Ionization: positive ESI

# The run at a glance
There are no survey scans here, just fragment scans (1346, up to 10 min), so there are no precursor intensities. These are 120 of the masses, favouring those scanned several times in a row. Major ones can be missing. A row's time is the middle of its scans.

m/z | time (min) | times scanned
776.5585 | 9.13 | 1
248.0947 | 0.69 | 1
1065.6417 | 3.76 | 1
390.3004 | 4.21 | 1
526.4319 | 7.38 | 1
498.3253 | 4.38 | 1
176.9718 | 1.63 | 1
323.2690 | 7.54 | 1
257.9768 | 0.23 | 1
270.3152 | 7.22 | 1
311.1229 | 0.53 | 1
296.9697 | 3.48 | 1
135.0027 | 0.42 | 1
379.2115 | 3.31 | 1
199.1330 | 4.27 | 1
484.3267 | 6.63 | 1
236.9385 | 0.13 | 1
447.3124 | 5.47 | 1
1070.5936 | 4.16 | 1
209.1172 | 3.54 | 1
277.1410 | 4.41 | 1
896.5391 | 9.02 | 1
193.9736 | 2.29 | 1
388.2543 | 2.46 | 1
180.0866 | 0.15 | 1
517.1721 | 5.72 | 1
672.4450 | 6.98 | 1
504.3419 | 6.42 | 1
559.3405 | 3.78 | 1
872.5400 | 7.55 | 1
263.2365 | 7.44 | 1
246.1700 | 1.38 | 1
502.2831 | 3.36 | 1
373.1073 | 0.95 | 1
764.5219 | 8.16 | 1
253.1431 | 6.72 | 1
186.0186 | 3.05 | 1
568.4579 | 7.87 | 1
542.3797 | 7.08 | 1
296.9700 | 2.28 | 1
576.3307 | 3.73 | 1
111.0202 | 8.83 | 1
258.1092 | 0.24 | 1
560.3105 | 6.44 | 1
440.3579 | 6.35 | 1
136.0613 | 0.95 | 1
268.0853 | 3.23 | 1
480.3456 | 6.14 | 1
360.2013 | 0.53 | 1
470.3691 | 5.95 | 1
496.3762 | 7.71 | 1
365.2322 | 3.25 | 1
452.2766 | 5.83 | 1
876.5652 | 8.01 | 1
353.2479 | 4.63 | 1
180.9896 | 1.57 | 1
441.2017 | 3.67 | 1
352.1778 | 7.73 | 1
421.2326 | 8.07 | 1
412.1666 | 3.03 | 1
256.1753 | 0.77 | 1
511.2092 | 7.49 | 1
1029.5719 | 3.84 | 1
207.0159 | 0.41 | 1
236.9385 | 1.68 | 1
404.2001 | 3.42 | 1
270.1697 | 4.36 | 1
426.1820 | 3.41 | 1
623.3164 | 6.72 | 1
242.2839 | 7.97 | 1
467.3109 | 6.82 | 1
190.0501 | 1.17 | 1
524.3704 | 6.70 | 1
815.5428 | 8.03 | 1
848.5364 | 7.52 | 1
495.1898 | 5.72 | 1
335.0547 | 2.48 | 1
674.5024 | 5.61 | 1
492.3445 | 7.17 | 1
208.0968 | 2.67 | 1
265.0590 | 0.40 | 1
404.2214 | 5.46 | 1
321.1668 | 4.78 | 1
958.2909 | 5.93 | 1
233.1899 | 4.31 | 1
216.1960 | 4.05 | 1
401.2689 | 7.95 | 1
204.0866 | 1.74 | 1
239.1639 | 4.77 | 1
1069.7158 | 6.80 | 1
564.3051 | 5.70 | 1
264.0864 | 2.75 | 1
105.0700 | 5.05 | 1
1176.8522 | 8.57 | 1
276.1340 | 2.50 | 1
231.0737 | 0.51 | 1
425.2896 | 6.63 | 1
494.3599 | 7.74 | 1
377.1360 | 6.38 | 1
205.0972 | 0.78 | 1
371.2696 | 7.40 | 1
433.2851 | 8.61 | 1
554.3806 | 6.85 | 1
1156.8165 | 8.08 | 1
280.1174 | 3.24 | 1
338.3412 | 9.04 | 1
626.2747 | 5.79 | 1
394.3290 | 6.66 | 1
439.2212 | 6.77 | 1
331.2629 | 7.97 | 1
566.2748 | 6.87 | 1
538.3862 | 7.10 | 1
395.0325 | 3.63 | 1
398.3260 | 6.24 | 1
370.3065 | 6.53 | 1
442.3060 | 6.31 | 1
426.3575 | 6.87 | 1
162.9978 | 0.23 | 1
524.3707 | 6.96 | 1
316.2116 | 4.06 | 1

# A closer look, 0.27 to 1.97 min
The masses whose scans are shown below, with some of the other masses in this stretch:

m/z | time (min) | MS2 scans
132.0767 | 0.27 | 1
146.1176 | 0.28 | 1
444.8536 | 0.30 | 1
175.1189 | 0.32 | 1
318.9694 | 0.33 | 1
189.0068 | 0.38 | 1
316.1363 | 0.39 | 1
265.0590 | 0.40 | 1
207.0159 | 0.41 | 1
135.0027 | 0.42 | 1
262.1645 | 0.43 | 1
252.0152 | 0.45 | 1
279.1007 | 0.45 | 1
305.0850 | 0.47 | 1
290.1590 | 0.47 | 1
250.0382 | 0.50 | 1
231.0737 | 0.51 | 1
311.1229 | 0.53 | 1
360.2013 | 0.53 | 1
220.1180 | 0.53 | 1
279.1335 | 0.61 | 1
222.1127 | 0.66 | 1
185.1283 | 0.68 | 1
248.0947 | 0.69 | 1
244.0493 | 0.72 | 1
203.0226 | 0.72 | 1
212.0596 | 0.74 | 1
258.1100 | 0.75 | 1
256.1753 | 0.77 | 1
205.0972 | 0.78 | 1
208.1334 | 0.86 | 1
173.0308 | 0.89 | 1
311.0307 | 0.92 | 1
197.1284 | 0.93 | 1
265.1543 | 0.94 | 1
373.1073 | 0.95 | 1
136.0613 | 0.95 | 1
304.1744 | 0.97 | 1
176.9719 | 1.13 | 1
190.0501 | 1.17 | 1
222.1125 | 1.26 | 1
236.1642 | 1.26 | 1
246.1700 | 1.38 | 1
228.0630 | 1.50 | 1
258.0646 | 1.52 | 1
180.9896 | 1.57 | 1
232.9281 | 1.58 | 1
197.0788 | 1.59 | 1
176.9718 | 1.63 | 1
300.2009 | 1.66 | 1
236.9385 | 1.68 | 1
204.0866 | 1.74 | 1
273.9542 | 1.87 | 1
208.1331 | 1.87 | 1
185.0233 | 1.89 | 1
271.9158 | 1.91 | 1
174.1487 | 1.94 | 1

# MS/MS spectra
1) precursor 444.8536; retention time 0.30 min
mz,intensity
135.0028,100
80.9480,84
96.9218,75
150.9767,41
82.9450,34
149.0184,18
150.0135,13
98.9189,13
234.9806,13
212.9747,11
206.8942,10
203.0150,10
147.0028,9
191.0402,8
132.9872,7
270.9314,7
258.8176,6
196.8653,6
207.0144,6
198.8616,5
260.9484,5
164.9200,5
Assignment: Likely inorganic or metal-containing ion. (p = 0.80)

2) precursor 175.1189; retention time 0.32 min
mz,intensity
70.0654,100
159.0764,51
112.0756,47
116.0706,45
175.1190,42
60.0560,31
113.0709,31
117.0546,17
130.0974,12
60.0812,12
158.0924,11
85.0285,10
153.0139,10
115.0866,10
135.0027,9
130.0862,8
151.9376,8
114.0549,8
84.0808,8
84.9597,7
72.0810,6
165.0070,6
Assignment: [M+H]+ of C6H14N4O2, probably Arginine, NC(N)=NCCCC(N)C(=O)O. (p = 0.88). Likely class: Carboxylic acids and derivatives.
Peak formulas, by exact mass:
60.0812 C3H10N+
70.0654 C4H8N+
72.0810 C4H10N+
84.0808 C5H10N+
85.0285 C4H5O2+
113.0709 C5H9N2O+
114.0549 C5H8NO2+
115.0866 C5H11N2O+
116.0706 C5H10NO2+ (*CCCC(N)C(=O)O)
130.0974 C5H12N3O+
158.0924 C6H12N3O2+
175.1190 C6H15N4O2+ precursor
Chance of each structure for C6H14N4O2 [M+H]+:
Arginine, NC(N)=NCCCC(N)C(=O)O (0.88)
something else (0.12)

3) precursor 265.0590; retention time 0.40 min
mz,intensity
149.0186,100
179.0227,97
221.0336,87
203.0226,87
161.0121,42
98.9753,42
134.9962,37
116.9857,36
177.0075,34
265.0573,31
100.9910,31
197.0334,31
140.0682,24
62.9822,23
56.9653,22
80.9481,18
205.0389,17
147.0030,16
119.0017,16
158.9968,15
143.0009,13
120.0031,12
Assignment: Reads as calcium adduct ion (CaC8H17O7+). (p = 0.67)

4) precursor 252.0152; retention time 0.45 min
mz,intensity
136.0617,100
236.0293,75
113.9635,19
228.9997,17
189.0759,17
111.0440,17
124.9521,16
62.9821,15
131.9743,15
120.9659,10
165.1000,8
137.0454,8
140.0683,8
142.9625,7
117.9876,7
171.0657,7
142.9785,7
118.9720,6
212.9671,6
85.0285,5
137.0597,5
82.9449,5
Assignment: Fragments with one fitting formula: 111.0440 C6H7O2+, 85.0285 C4H5O2+. No confident formula. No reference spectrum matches.

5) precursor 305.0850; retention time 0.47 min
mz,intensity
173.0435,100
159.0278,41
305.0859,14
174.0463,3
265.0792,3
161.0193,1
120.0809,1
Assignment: Ion C11H14N4NaO5+, likely [M+Na]+ of C11H14N4O5; structure open. (p = 0.88).
Peak formulas, by exact mass:
159.0278 C5H4N4NaO+
173.0435 C6H6N4NaO+
305.0859 C11H14N4NaO5+ precursor
Chance of each structure for C11H14N4O5 [M+Na]+:
1-Methylinosine, Cn1cnc2c(ncn2C2OC(CO)C(O)C2O)c1=O (0.08)
6-O-methylinosine, COc1ncnc2c1ncn2C1OC(CO)C(O)C1O (0.03)
something else (0.89)

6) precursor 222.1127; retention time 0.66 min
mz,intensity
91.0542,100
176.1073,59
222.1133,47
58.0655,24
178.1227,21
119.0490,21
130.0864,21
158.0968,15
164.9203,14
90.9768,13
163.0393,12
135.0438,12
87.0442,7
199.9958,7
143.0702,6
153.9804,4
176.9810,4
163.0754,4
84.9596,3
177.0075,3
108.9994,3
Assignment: Ion C12H16NO3+, likely [M+H]+ of C12H15NO3; structure open. (p = 0.94).
Peak formulas, by exact mass:
58.0655 C3H8N+
87.0442 C4H7O2+
91.0542 C7H7+
119.0490 C8H7O+
130.0864 C6H12NO2+
135.0438 C8H7O2+
143.0702 C7H11O3+
158.0968 C11H12N+
163.0393 C9H7O3+
176.1073 C11H14NO+
178.1227 C11H16NO+
222.1133 C12H16NO3+ precursor

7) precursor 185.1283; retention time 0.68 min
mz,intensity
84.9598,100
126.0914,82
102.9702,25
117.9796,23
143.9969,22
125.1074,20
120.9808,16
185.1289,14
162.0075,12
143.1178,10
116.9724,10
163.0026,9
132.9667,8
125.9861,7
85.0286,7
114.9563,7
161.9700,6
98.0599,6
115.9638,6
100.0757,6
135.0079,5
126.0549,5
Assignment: Ion C9H17N2O2+, likely [M+H]+ of C9H16N2O2; structure open. Some main peaks are unassigned, so the spectrum may be mixed.

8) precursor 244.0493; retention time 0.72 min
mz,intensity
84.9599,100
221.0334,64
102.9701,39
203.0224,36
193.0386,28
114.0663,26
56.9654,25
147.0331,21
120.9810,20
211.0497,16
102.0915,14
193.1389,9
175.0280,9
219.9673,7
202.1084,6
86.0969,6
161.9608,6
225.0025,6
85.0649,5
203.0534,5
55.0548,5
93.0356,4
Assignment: Reads as calcium adduct ion (CaC8H14NO5+). (p = 0.68)

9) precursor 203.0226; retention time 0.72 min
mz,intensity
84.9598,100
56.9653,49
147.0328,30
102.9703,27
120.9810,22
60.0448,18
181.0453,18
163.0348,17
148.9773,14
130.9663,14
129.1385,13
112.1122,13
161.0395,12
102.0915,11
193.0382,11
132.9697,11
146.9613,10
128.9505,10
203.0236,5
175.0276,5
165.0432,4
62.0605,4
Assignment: Reads as calcium adduct ion (CaC6H11O5+). (p = 0.58)

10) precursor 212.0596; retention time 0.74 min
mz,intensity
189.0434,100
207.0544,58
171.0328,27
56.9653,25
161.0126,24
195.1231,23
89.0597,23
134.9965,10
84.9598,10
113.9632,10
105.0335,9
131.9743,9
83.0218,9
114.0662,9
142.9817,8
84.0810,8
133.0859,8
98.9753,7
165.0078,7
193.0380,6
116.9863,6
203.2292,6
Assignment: Fragments with one fitting formula: 133.0859 C6H13O3+, 89.0597 C4H9O2+, 84.0810 C5H10N+. No confident formula. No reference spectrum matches.

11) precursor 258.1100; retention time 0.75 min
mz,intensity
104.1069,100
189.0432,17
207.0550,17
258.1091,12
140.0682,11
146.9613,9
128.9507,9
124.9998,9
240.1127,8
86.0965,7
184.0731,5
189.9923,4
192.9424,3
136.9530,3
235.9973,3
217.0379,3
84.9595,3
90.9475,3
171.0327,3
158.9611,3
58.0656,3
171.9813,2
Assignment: Composition C8H21NO6P+; not identified further. (p = 0.98). Likely class: Glycerophospholipids.
Peak formulas, by exact mass:
86.0965 C5H12N+
104.1069 C5H14NO+
124.9998 C2H6O4P+
184.0731 C5H15NO4P+
258.1091 C8H21NO6P+ precursor

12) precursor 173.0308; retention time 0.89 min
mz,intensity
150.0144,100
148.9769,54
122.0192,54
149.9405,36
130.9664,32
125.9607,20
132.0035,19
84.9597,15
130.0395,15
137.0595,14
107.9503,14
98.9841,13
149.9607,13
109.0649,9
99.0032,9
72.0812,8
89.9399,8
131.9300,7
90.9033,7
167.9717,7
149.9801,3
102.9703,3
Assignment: Likely inorganic or metal-containing ion. (p = 0.80)

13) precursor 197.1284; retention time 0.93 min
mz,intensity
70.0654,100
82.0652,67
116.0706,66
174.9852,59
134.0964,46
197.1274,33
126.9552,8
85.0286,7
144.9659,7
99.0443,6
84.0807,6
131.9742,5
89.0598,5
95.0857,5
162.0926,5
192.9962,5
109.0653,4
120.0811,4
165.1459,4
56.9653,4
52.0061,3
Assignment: Ion C10H17N2O2+, likely [M+H]+ of C10H16N2O2; structure open. (p = 0.95). Likely class: Carboxylic acids and derivatives.
Peak formulas, by exact mass:
70.0654 C4H8N+
82.0652 C5H8N+
84.0807 C5H10N+
85.0286 C4H5O2+
95.0857 C7H11+
99.0443 C5H7O2+
109.0653 C7H9O+
116.0706 C5H10NO2+
120.0811 C8H10N+
134.0964 C9H12N+
197.1274 C10H17N2O2+ precursor

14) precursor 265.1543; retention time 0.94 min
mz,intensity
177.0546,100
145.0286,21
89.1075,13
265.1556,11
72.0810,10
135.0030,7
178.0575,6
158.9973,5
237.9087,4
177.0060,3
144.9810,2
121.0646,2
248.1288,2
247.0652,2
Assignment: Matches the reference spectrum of Feruloylputrescine. Formula C14H20N2O3, ion [M+H]+, structure COc1cc(C=CC(=O)NCCCCN)ccc1O. Compound class: Cinnamic acids and derivatives.
Peak formulas, by exact mass:
72.0810 C4H10N+ (*CCCCN)
89.1075 C4H13N2+ (*NCCCCN)
145.0286 C9H5O2+
177.0546 C10H9O3+ feruloyl acylium
248.1288 C14H18NO3+
265.1556 C14H21N2O3+ precursor

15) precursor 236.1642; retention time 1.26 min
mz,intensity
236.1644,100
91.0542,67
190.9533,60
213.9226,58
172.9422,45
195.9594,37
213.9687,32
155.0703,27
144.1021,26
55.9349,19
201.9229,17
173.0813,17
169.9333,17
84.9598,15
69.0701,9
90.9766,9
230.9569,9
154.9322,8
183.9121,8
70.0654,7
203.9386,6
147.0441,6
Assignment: Best ion formula, uncertain: C14H22NO2+. The call may need more than this one scan. Some main peaks are unassigned, so the spectrum may be mixed.

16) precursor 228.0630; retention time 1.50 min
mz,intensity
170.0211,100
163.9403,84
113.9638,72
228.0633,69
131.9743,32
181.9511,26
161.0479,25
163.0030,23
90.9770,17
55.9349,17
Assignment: Likely inorganic or metal-containing ion. (p = 0.80)

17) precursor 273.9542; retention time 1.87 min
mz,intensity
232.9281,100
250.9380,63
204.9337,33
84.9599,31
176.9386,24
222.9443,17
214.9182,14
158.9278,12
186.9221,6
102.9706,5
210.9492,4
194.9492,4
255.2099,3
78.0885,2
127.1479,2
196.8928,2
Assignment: Likely inorganic or metal-containing ion. (p = 0.80)

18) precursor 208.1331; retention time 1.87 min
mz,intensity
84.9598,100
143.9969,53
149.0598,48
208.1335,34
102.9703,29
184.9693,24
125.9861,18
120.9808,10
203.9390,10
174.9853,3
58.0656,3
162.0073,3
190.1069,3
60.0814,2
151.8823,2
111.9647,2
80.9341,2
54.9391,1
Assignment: Best ion formula, uncertain: C12H18NO2+. Some main peaks are unassigned, so the spectrum may be mixed.

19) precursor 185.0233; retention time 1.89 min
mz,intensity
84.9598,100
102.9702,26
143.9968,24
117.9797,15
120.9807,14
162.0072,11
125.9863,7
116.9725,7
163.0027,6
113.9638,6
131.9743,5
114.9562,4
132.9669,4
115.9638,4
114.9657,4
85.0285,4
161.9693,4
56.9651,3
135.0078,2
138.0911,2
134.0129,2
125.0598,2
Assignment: Likely inorganic or metal-containing ion. (p = 0.80)

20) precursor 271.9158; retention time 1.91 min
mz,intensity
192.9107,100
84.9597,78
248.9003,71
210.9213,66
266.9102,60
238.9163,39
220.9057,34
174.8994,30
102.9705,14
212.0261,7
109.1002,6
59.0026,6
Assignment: Likely inorganic or metal-containing ion. (p = 0.80)

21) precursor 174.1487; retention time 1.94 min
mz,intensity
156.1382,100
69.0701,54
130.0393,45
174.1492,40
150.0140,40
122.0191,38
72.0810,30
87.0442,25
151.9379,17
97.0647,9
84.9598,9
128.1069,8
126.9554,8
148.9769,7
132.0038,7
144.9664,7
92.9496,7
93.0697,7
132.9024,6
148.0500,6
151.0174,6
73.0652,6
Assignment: Ion C9H20NO2+, likely [M+H]+ of C9H19NO2; structure open. (p = 0.79).
Peak formulas, by exact mass:
69.0701 C5H9+
72.0810 C4H10N+
73.0652 C4H9O+
87.0442 C4H7O2+
93.0697 C7H9+
97.0647 C6H9O+
128.1069 C7H14NO+
156.1382 C9H18NO+
174.1492 C9H20NO2+ precursor

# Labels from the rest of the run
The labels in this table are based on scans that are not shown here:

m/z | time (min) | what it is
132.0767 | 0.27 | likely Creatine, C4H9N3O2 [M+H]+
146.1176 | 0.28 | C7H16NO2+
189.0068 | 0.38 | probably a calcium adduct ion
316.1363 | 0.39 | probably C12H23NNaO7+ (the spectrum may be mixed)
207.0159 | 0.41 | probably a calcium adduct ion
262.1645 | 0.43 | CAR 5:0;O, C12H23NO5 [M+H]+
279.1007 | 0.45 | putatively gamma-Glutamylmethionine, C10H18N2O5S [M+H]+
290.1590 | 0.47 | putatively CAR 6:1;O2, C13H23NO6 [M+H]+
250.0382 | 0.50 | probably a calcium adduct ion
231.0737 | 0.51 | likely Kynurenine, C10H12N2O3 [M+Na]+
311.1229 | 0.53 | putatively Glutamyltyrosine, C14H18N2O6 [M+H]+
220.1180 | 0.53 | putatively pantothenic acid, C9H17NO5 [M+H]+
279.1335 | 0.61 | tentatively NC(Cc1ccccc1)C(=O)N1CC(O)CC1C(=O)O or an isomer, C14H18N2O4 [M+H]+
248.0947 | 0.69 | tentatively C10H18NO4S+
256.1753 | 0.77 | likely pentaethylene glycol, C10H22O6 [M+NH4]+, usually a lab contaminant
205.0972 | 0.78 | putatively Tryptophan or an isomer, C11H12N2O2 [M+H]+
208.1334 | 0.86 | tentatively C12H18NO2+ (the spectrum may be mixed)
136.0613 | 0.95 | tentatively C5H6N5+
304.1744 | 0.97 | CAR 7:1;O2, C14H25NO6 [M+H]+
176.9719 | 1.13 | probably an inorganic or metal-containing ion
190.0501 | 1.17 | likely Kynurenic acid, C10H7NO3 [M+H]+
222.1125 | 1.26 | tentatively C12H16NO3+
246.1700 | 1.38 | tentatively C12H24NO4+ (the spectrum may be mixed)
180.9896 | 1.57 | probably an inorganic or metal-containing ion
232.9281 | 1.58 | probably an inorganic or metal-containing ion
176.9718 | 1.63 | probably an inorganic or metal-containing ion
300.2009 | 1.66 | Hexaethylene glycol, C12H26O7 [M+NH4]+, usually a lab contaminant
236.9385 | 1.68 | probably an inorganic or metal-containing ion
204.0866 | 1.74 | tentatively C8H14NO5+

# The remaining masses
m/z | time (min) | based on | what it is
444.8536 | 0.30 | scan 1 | probably an inorganic or metal-containing ion
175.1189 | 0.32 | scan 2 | likely Arginine, C6H14N4O2 [M+H]+
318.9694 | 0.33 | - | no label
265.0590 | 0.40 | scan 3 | probably a calcium adduct ion
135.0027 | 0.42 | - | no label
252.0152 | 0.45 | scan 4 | no label
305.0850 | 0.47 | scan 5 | probably C11H14N4O5 [M+Na]+
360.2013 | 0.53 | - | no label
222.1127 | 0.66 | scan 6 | probably C12H15NO3 [M+H]+
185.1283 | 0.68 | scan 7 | probably C9H16N2O2 [M+H]+ (the spectrum may be mixed)
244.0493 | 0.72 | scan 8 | probably a calcium adduct ion
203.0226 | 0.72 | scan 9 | probably a calcium adduct ion
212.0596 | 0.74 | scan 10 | no label
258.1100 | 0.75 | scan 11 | C8H21NO6P+
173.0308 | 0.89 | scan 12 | probably an inorganic or metal-containing ion
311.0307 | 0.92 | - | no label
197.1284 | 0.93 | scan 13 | probably C10H16N2O2 [M+H]+
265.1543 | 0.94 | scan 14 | putatively Feruloylputrescine, C14H20N2O3 [M+H]+
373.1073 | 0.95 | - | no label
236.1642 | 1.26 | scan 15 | tentatively C14H22NO2+ (the spectrum may be mixed)
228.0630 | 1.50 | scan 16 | probably an inorganic or metal-containing ion
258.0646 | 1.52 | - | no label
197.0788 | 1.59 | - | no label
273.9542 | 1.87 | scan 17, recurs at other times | probably an inorganic or metal-containing ion (perhaps background, or a peak's tail)
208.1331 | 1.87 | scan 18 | tentatively C12H18NO2+ (the spectrum may be mixed)
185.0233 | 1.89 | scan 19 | probably an inorganic or metal-containing ion
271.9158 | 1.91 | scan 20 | probably an inorganic or metal-containing ion
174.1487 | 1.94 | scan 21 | probably C9H19NO2 [M+H]+